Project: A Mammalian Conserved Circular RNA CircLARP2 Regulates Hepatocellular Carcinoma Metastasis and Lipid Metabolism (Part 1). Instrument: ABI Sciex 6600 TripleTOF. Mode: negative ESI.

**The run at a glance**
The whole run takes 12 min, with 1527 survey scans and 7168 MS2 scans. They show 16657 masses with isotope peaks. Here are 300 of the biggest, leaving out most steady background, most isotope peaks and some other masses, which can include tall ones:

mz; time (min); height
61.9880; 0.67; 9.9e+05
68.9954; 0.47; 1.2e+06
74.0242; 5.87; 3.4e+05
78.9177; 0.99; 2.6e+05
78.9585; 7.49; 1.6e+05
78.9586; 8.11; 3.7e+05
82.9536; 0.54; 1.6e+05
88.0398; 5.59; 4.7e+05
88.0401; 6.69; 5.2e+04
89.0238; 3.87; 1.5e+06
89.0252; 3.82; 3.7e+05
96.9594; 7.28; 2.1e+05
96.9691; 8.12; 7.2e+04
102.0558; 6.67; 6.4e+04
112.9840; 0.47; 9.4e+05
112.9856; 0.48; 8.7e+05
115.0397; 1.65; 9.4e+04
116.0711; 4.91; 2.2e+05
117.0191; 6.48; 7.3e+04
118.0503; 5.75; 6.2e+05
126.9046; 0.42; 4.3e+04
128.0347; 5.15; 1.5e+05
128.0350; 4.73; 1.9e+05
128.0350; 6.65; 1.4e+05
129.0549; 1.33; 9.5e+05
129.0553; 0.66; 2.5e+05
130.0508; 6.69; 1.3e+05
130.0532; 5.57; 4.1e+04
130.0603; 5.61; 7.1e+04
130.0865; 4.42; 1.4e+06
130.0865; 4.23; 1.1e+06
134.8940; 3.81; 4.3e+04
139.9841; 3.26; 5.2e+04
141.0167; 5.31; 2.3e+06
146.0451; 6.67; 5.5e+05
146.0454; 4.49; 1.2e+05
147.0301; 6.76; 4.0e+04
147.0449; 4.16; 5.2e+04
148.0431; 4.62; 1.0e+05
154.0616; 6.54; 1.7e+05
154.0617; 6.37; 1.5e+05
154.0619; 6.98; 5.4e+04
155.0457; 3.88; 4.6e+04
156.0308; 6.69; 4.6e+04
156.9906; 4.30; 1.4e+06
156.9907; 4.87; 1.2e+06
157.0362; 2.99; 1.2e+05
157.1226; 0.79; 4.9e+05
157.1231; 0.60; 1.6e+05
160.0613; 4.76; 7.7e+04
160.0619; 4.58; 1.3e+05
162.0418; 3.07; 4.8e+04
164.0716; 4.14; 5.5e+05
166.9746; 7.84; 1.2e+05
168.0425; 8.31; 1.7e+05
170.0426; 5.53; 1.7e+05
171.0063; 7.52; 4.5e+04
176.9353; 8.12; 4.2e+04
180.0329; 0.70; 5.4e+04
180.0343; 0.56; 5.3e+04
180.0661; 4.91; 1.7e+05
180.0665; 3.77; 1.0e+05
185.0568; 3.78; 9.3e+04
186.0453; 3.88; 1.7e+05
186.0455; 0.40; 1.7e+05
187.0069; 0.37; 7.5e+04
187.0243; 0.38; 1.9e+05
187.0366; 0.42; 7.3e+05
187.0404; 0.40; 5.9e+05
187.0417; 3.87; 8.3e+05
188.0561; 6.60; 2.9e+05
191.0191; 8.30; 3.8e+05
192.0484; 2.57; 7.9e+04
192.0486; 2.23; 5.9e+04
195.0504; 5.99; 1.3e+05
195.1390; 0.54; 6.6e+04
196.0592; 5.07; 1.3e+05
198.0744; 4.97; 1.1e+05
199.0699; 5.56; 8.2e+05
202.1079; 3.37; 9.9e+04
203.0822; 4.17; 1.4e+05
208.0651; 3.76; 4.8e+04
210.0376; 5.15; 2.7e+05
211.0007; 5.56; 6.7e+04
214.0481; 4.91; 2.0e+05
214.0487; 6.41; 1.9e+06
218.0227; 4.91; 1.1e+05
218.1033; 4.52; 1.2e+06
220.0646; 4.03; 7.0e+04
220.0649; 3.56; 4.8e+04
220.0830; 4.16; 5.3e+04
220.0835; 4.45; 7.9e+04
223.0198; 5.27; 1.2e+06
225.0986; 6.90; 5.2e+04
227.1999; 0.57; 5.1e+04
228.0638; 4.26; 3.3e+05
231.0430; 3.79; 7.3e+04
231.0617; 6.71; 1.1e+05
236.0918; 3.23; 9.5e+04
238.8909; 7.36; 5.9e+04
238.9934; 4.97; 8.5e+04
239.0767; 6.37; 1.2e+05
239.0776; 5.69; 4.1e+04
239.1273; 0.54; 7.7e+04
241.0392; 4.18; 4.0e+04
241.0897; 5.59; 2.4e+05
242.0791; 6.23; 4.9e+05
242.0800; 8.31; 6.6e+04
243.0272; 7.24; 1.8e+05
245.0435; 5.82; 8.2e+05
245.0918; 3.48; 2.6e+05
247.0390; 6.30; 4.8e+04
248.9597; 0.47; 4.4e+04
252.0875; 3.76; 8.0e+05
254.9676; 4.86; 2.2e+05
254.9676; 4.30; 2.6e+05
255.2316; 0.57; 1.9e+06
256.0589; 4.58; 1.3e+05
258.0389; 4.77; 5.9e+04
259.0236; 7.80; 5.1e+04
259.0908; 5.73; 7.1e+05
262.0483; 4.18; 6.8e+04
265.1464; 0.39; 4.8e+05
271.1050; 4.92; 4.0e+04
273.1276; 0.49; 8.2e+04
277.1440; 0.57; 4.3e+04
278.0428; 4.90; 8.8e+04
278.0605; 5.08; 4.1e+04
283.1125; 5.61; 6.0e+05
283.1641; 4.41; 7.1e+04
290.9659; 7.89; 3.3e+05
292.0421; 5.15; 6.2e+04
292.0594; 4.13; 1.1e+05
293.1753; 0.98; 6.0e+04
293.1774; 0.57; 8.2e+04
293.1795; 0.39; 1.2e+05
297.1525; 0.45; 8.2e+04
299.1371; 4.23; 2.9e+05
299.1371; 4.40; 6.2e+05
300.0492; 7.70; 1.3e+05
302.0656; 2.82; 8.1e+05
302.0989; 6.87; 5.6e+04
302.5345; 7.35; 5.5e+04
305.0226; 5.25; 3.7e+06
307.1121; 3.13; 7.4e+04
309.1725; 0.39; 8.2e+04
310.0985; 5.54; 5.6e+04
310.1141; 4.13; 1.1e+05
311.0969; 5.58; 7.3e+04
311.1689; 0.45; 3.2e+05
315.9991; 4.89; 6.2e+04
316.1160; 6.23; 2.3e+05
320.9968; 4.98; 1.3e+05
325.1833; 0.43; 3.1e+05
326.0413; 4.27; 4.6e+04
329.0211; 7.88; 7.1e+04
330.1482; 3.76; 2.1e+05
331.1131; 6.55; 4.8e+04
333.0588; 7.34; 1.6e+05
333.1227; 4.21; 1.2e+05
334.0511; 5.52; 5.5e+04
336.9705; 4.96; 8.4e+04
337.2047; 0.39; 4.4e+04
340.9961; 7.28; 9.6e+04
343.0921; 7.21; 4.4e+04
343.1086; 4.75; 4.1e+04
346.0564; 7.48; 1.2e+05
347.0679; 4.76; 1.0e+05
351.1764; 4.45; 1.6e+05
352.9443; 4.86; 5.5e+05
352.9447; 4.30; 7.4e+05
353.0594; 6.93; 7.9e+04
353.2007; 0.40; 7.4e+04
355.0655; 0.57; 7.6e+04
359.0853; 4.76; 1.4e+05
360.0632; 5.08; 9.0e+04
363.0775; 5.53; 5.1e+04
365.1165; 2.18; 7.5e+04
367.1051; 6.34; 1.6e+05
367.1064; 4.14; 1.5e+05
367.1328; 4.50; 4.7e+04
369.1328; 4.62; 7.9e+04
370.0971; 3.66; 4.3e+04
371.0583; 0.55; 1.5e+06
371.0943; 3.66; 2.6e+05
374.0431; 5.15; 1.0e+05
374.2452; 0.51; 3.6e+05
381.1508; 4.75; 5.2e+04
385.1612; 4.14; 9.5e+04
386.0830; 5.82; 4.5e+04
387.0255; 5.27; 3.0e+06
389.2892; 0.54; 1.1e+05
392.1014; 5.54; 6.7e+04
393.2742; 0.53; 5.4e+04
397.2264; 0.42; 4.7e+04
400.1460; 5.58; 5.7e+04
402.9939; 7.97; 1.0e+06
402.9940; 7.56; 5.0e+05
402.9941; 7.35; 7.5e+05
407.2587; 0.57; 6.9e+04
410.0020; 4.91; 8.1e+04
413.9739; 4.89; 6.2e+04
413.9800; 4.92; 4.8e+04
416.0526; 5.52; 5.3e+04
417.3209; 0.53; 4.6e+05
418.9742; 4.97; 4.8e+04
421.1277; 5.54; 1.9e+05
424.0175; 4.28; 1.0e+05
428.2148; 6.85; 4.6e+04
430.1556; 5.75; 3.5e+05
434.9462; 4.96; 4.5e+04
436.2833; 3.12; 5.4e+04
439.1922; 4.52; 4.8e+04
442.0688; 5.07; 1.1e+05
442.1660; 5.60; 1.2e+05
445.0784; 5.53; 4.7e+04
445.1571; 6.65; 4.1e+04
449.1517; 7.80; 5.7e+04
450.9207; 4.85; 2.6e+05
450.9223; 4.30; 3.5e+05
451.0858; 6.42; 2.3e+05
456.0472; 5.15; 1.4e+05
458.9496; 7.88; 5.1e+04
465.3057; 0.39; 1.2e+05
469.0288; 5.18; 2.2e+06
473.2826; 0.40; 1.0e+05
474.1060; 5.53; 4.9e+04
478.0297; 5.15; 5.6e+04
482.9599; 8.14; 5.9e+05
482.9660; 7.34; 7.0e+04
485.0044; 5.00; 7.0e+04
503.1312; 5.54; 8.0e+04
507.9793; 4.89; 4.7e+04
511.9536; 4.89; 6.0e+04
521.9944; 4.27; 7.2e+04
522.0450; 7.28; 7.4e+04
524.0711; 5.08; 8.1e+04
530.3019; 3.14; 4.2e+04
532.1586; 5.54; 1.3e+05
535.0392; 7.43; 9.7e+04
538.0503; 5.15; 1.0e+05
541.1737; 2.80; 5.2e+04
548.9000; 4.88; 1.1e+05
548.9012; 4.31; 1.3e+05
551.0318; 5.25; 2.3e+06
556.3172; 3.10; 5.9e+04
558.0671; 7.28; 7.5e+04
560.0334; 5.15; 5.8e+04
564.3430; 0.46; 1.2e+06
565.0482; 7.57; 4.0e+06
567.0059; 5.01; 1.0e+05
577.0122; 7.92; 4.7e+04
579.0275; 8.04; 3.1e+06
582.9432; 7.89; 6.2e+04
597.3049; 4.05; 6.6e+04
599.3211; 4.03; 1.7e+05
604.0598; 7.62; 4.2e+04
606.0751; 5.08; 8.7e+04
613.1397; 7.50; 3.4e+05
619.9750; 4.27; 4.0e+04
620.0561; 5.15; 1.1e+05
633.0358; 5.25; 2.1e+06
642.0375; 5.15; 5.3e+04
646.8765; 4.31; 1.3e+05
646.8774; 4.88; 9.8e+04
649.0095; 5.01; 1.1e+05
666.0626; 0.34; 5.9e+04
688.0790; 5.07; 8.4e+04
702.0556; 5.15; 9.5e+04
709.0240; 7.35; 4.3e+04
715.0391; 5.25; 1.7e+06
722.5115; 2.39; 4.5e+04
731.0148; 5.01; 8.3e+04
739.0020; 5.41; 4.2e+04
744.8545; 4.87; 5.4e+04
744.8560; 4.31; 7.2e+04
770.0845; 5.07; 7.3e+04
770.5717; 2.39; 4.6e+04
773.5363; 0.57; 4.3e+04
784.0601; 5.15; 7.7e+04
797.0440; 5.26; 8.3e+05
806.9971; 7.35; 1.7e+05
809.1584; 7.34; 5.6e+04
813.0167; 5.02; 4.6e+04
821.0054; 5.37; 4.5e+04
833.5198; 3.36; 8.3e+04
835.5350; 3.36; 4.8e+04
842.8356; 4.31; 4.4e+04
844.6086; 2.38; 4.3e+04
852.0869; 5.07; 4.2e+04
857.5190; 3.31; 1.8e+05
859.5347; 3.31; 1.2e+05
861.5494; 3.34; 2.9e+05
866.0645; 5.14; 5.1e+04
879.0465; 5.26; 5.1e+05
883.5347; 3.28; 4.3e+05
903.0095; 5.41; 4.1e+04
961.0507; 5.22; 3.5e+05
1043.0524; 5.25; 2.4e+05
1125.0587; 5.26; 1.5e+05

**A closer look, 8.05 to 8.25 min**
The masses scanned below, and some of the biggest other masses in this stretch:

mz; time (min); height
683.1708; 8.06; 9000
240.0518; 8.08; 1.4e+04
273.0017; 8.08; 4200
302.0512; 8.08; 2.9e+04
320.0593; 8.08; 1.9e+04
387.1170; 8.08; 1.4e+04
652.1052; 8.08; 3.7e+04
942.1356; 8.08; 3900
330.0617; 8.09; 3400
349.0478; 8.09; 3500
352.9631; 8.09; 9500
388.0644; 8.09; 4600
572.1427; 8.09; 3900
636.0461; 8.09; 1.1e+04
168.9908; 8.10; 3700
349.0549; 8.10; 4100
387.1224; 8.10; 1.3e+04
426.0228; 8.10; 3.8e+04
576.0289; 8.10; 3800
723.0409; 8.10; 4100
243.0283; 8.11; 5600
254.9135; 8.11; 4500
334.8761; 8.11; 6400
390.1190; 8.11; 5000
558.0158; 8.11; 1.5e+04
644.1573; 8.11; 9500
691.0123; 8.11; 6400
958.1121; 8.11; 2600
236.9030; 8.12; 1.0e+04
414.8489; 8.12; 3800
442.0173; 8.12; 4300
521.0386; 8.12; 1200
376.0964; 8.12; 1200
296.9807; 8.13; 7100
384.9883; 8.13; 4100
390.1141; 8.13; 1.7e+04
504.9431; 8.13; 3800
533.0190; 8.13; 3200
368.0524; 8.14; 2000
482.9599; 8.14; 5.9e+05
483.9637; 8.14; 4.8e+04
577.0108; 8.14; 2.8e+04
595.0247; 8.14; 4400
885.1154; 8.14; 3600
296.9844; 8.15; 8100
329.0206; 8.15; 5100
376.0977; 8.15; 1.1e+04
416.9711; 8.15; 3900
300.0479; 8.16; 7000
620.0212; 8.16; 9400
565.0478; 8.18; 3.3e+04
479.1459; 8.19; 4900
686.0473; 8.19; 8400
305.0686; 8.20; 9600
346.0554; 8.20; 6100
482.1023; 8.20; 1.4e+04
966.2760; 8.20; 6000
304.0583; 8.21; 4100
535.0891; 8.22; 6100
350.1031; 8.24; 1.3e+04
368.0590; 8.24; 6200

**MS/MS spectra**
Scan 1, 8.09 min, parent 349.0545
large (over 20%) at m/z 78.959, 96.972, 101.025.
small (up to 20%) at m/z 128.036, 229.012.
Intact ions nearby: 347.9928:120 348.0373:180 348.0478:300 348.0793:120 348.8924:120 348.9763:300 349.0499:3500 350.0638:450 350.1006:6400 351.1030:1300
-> Composition C9H18O12P-; not identified further. This ion alone may not settle the call. Much of the strong signal is not assigned to this ion.

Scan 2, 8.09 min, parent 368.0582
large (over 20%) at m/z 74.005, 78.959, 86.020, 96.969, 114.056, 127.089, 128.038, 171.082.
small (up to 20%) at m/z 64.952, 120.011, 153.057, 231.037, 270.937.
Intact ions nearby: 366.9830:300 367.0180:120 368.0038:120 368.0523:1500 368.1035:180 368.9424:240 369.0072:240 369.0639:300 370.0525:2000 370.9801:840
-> Composition C11H18N3O7S2-; not identified further. This scan alone may not settle the call.

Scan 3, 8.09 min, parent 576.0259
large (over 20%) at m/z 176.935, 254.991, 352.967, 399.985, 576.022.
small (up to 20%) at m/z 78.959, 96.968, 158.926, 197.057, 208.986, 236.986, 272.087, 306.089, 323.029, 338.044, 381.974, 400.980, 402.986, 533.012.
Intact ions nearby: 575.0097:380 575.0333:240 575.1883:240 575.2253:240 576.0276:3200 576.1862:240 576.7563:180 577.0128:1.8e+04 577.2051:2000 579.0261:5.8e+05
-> Likely inorganic or metal-containing ion. (p = 0.80)

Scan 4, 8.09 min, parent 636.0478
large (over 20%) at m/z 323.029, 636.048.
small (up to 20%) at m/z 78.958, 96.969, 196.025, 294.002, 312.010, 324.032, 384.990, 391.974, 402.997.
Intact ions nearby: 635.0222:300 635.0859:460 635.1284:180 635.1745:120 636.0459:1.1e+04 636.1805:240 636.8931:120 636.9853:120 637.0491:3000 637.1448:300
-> Tentative composition C17H24N3O19P2-. (p = 0.82) Likely class: Pyrimidine nucleotides.

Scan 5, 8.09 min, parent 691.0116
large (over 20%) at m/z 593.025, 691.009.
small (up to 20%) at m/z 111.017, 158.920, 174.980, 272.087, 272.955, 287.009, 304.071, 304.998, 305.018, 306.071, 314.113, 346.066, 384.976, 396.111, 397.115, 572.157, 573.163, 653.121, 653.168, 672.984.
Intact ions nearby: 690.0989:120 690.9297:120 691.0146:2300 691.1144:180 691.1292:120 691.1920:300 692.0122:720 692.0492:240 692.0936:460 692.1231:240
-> Tentative composition C17H20F3N2O20P2-. This ion alone may not settle the call. (p = 0.61).
Peaks:
  691.009 = C17H20F3N2O20P2- precursor
  593.025 = C17H17F3N2O16P- (loss of H3PO4)
  396.111 = C15H20F2NO9-

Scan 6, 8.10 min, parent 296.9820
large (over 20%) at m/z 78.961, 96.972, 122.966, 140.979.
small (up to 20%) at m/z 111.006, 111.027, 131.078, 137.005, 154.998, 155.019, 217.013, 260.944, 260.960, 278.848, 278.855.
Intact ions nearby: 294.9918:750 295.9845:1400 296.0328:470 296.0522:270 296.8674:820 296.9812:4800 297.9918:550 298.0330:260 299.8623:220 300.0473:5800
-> Likely inorganic or metal-containing ion. (p = 0.80)

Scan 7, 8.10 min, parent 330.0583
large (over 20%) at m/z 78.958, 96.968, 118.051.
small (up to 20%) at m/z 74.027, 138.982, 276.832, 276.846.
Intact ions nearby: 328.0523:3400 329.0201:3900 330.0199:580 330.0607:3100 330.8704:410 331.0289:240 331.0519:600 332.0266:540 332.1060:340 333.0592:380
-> Likely inorganic or metal-containing ion. (p = 0.80)

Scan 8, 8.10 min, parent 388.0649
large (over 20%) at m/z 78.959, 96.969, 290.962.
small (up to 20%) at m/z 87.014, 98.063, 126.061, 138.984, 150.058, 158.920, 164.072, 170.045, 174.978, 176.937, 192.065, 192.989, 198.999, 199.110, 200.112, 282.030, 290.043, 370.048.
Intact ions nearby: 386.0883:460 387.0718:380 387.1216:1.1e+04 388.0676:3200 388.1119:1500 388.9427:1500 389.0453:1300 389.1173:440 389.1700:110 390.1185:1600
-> [M-H]- of C11H20NO12P; best candidate, uncertain: 5-N-Acetyl-9-O-phospho-neuraminic acid, CC(=O)NC1C(O)CC(O)(C(=O)O)OC1C(O)C(O)COP(=O)(O)O. (p = 0.64). Likely class: Organooxygen compounds.
Peaks:
  192.065 = C10H10NO3-
  170.045 = C7H8NO4-
  96.969 = H2O4P-
  78.959 = O3P-
Structure candidates for C11H20NO12P [M-H]-, most likely first:
  5-N-Acetyl-9-O-phospho-neuraminic acid, CC(=O)NC1C(O)CC(O)(C(=O)O)OC1C(O)C(O)COP(=O)(O)O: 0.64
  CC(=O)NC(C(O)CC(=O)C(=O)O)C(O)C(O)C(O)COP(=O)(O)O: 0.14
  not listed: 0.22

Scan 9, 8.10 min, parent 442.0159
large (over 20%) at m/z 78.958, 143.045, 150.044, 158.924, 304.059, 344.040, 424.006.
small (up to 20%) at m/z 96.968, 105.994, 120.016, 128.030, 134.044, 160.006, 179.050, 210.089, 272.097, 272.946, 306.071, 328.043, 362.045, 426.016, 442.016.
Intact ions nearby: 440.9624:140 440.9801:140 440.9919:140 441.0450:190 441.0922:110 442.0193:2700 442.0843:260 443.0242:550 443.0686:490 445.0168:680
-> Composition C10H14N5O11P2-; not identified further. (p = 0.99).
Peaks:
  442.016 = C10H14N5O11P2- precursor
  424.006 = C10H12N5O10P2- (loss of H2O)
  344.040 = C10H11N5O7P- (loss of H3PO4)
  306.071 = C8H12N5O8- (loss of C2H2O3P2)
  210.089 = C9H12N3O3-
  78.958 = O3P-

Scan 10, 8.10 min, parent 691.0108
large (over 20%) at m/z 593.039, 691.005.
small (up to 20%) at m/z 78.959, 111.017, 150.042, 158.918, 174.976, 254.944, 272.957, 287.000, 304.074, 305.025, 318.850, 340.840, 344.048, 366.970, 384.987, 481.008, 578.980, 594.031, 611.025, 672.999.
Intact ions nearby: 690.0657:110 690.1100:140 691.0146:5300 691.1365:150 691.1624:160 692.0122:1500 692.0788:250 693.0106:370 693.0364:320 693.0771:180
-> Tentative composition C17H20F3N2O20P2-. This ion alone may not settle the call.

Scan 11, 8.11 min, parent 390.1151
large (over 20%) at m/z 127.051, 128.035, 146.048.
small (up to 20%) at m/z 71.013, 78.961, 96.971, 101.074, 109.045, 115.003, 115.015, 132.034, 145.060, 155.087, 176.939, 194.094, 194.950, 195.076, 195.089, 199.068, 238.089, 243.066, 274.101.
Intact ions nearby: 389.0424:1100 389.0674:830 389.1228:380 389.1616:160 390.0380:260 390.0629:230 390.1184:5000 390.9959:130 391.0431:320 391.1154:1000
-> Likely formula C14H21N3O10 ([M-H]-, ion C14H20N3O10-). (p = 0.90).
Peaks:
  195.076 = C9H11N2O3- (loss of C5H9NO7)
  194.094 = C9H12N3O2- (loss of C5H8O8)
  155.087 = C12H11-
  128.035 = C5H6NO3-
  127.051 = C5H7N2O2-
  115.015 = C3H3N2O3-
  115.003 = C4H3O4-
  71.013 = C3H3O2-
Structure candidates for C14H21N3O10 [M-H]-, most likely first:
  Glu-Glu-Asp, NC(CCC(=O)O)C(=O)NC(CCC(=O)O)C(=O)NC(CC(=O)O)C(=O)O: 0.20
  not listed: 0.80

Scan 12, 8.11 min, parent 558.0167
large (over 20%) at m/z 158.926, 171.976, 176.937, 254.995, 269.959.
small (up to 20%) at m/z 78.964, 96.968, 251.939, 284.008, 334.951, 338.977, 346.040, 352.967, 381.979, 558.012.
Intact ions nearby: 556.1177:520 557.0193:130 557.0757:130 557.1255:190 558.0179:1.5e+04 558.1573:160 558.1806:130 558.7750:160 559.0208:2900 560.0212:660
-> Likely inorganic or metal-containing ion. (p = 0.80)

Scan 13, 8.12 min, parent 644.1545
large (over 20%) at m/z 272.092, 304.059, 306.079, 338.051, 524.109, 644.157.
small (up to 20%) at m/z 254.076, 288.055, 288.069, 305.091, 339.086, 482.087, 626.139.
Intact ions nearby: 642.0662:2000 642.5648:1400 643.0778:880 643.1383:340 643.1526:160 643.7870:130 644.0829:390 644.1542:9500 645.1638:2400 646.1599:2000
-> Formula candidates: C30H31NO13P- 0.31. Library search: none.

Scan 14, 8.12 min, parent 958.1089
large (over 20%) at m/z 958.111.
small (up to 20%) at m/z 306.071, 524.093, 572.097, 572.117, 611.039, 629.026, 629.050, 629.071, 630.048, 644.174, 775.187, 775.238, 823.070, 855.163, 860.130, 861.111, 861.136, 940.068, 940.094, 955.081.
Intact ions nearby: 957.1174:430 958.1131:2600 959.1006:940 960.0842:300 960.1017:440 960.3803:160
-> Neutral losses: H2O to 940.094, H3PO4 to 860.130. No formula scored well. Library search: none.

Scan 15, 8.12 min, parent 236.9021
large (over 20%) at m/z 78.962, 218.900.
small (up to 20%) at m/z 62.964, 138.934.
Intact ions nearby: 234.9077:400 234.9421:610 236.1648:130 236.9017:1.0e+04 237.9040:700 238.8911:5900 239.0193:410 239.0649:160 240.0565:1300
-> Likely inorganic or metal-containing ion. (p = 0.65)

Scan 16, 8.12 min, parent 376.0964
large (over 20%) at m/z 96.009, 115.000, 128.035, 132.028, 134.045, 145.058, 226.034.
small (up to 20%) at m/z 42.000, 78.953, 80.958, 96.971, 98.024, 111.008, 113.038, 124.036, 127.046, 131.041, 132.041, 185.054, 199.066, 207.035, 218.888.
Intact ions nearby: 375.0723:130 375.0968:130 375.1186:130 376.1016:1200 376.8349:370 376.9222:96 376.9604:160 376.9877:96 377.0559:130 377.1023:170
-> Formula candidates: C15H17F3N3O3S- 0.63. If right, neutral C15H18F3N3O3S, [M-H]-. Under C15H17F3N3O3S-: assigned ions: 199.066 C12H8FN2-, 134.045 C5H9FNS-, 132.041 C3H6N3O3-, 131.041 C5H5F2N2-, 98.024 C4H4NO2-, 96.009 C4H2NO2-. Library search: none.

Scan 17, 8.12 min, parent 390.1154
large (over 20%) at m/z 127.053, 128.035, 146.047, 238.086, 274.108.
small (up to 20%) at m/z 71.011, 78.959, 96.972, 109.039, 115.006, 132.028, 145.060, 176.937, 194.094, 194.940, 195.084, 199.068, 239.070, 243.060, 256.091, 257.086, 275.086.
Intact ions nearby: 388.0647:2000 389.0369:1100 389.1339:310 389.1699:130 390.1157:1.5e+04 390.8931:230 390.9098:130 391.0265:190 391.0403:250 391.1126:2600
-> Likely formula C14H21N3O10 ([M-H]-, ion C14H20N3O10-). (p = 0.92).
Peaks:
  194.094 = C9H12N3O2- (loss of C5H8O8)
  146.047 = C5H8NO4-
  128.035 = C5H6NO3-
  127.053 = C5H7N2O2-
Structure candidates for C14H21N3O10 [M-H]-, most likely first:
  Glu-Glu-Asp, NC(CCC(=O)O)C(=O)NC(CCC(=O)O)C(=O)NC(CC(=O)O)C(=O)O: 0.20
  not listed: 0.80

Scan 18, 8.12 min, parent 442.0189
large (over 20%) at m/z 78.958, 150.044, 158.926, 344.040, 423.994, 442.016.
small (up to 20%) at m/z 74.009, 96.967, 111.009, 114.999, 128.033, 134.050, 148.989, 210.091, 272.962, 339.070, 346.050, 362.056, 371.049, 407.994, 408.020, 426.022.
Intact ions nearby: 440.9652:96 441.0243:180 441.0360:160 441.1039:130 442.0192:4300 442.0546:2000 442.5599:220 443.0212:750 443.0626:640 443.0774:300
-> [M-H]- of C10H15N5O11P2, probably Guanosine diphosphate, Nc1nc(=O)c2ncn(C3OC(COP(=O)(O)OP(=O)(O)O)C(O)C3O)c2[nH]1. (p = 0.77).
Peaks:
  442.016 = C10H14N5O11P2- precursor
  344.040 = C10H11N5O7P- (loss of H3PO4)
  111.009 = C5H3O3-
  78.958 = O3P- metaphosphate
Structure candidates for C10H15N5O11P2 [M-H]-, most likely first:
  Guanosine diphosphate, Nc1nc(=O)c2ncn(C3OC(COP(=O)(O)OP(=O)(O)O)C(O)C3O)c2[nH]1: 0.77
  not listed: 0.23

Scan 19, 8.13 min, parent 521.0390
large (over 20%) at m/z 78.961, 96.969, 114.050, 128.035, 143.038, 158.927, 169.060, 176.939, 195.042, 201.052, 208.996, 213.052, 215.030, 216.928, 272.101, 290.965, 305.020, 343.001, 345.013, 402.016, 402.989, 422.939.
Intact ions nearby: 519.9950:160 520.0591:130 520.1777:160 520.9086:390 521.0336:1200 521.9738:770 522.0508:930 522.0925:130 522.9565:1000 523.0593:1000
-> Tentative composition C17H19N2O13P2-. (p = 0.70).
Peaks:
  402.989 = C16H9N2O7P2-
  402.016 = C14H14NO9P2- (loss of C3H5NO4)
  215.030 = C7H7N2O6-
  169.060 = C7H9N2O3-
  128.035 = C5H6NO3-
  96.969 = H2O4P-

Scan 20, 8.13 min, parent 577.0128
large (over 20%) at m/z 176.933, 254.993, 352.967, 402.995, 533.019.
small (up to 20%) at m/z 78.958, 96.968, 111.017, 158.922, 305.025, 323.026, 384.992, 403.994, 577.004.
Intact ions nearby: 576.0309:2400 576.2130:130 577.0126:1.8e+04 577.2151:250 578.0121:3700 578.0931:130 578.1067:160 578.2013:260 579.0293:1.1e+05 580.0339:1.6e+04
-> Likely formula C15H20N2O18P2 ([M-H]-, ion C15H19N2O18P2-). (p = 0.88).
Peaks:
  577.004 = C15H19N2O18P2- precursor
  533.019 = C14H19N2O16P2- (loss of CO2)
  78.958 = O3P-
Structure candidates for C15H20N2O18P2 [M-H]-, most likely first:
  O=CC(COP(=O)(O)OP(=O)(O)OC1OC(C(=O)O)C(O)C(O)C1O)OC(C=O)n1ccc(=O)[nH]c1=O: 0.13
  O=C(O)C1OC(OP(=O)(O)OP(=O)(O)OCC2OC(n3ccc(=O)[nH]c3=O)C(O)C2O)C(O)C(O)C1=O (in silico): 0.13
  not listed: 0.74

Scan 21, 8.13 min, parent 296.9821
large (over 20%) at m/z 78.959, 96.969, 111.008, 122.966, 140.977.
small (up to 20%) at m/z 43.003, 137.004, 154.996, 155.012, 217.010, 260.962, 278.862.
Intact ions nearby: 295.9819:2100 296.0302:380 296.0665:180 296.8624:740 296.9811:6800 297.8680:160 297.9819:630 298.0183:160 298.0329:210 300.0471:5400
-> Likely inorganic or metal-containing ion. (p = 0.80)

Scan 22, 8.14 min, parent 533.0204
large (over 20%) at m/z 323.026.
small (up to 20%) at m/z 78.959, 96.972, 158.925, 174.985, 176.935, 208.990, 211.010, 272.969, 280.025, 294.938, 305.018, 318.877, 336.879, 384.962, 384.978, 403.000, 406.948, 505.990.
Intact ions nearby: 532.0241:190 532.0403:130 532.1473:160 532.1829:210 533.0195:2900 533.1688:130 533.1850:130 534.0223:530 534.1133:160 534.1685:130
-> Elutes with scan 20, which has this ion among its fragments, so it may be a piece formed before the scan. Going by this scan only: Likely formula C14H20N2O16P2 ([M-H]-, ion C14H19N2O16P2-). (p = 0.79). Likely class: Pyrimidine nucleotides.
Peaks:
  294.938 = C2H5N2O11P2-
  211.010 = C5H7O9-
  78.959 = O3P-
Structure candidates for C14H20N2O16P2 [M-H]-, most likely first:
  UDP-Ara4O, O=C1COC(OP(=O)(O)OP(=O)(O)OCC2OC(n3ccc(=O)[nH]c3=O)C(O)C2O)C(O)C1O: 0.43
  O=C1C(OP(=O)(O)OP(=O)(O)OCC2OC(n3ccc(=O)[nH]c3=O)C(O)C2O)OCC(O)C1O: 0.07
  not listed: 0.50

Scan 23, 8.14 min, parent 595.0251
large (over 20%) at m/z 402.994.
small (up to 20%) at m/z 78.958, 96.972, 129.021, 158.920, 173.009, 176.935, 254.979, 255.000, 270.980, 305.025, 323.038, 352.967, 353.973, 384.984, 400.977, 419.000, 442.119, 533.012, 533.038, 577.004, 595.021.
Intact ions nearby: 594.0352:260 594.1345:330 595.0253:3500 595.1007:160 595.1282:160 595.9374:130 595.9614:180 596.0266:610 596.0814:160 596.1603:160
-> Tentative composition C15H21N2O19P2-. This ion alone may not settle the call. (p = 0.67).
Peaks:
  595.021 = C15H21N2O19P2- precursor
  173.009 = C6H5O6-
  78.958 = O3P-

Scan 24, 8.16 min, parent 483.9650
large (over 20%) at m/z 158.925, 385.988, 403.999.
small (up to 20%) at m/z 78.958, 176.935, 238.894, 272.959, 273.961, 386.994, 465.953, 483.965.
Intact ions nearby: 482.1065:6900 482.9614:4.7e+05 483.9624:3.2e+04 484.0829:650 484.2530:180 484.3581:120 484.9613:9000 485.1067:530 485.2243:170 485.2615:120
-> Likely inorganic or metal-containing ion. (p = 0.80)

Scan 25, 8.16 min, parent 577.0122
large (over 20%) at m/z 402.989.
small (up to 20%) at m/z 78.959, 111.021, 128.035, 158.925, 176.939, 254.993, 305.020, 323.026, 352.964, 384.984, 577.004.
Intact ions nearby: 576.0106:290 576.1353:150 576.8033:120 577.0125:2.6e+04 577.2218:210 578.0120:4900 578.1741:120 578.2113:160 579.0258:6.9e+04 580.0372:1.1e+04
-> Likely formula C15H20N2O18P2 ([M-H]-, ion C15H19N2O18P2-). (p = 0.98). Likely class: Pyrimidine nucleotides.
Structure candidates for C15H20N2O18P2 [M-H]-, most likely first:
  O=C(O)C1OC(OP(=O)(O)OP(=O)(O)OCC2OC(n3ccc(=O)[nH]c3=O)C(O)C2O)C(O)C(O)C1=O (in silico): 0.11
  not listed: 0.89

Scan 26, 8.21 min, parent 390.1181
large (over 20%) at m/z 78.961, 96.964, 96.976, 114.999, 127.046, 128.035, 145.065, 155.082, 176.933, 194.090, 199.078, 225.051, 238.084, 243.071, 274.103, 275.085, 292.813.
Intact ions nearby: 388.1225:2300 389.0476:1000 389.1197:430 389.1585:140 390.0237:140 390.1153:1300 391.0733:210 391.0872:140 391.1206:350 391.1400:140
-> Composition C14H20N3O10-; not identified further. This scan alone may not settle the call. (p = 0.96).
Peaks:
  274.103 = C10H16N3O6- (loss of C4H4O4)
  238.084 = C10H12N3O4- (loss of C4H8O6)
  225.051 = C9H9N2O5- (loss of C5H11NO5)
  199.078 = C13H11O2-
  155.082 = C7H11N2O2-
  145.065 = C10H9O-
  128.035 = C5H6NO3-

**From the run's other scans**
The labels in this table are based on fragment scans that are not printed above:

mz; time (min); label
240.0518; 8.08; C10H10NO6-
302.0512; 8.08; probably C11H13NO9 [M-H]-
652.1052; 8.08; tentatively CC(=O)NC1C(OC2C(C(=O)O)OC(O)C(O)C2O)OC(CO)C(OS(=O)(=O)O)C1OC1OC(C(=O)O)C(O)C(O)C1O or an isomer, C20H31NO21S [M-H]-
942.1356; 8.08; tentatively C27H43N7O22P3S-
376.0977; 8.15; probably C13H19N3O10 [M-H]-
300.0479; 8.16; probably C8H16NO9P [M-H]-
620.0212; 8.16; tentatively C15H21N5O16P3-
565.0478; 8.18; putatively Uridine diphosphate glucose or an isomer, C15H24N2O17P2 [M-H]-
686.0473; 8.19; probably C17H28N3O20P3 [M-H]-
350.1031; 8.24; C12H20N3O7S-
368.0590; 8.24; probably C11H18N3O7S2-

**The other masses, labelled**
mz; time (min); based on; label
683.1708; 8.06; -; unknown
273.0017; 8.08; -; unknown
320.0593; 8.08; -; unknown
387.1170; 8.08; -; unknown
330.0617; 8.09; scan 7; probably an inorganic or metal-containing ion
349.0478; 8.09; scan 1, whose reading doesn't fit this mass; unknown
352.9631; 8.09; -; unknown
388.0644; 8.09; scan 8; tentatively 5-N-Acetyl-9-O-phospho-neuraminic acid, C11H20NO12P [M-H]-
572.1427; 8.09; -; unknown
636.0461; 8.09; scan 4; tentatively C17H24N3O19P2-
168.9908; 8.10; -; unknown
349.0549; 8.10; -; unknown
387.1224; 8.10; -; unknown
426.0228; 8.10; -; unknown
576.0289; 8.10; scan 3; probably an inorganic or metal-containing ion
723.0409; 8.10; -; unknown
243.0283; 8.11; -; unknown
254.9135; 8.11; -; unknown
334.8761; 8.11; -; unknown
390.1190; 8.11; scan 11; probably C14H21N3O10 [M-H]-
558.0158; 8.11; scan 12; probably an inorganic or metal-containing ion
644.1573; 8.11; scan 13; unknown
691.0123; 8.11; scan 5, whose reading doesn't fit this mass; unknown
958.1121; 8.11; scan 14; unknown
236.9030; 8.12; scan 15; probably an inorganic or metal-containing ion
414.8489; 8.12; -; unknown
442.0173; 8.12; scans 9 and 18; likely Guanosine diphosphate, C10H15N5O11P2 [M-H]-
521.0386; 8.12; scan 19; tentatively C17H19N2O13P2-
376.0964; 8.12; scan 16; unknown
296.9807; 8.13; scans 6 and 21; probably an inorganic or metal-containing ion
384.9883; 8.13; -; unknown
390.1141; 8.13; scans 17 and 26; probably C14H21N3O10 [M-H]-
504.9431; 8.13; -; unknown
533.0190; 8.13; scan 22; probably C14H20N2O16P2 [M-H]-
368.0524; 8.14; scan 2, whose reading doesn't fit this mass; unknown
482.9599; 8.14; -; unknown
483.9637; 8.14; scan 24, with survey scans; probably an isotope peak of 482.9599
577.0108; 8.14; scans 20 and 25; probably C15H20N2O18P2 [M-H]-
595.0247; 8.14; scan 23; tentatively C15H21N2O19P2-
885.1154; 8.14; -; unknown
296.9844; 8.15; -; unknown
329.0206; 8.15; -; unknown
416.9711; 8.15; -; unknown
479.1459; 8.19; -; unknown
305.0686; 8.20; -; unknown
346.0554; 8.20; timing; probably [M+HCOO]- of the molecule that gives 300.0479 (C8H16NO9P)
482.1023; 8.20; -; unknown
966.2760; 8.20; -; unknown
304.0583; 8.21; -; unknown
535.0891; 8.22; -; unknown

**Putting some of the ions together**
- At 8.16 min, 2 masses probably come from one molecule, C8H16NO9P: 300.0479 [M-H]- and 346.0554 [M+HCOO]-.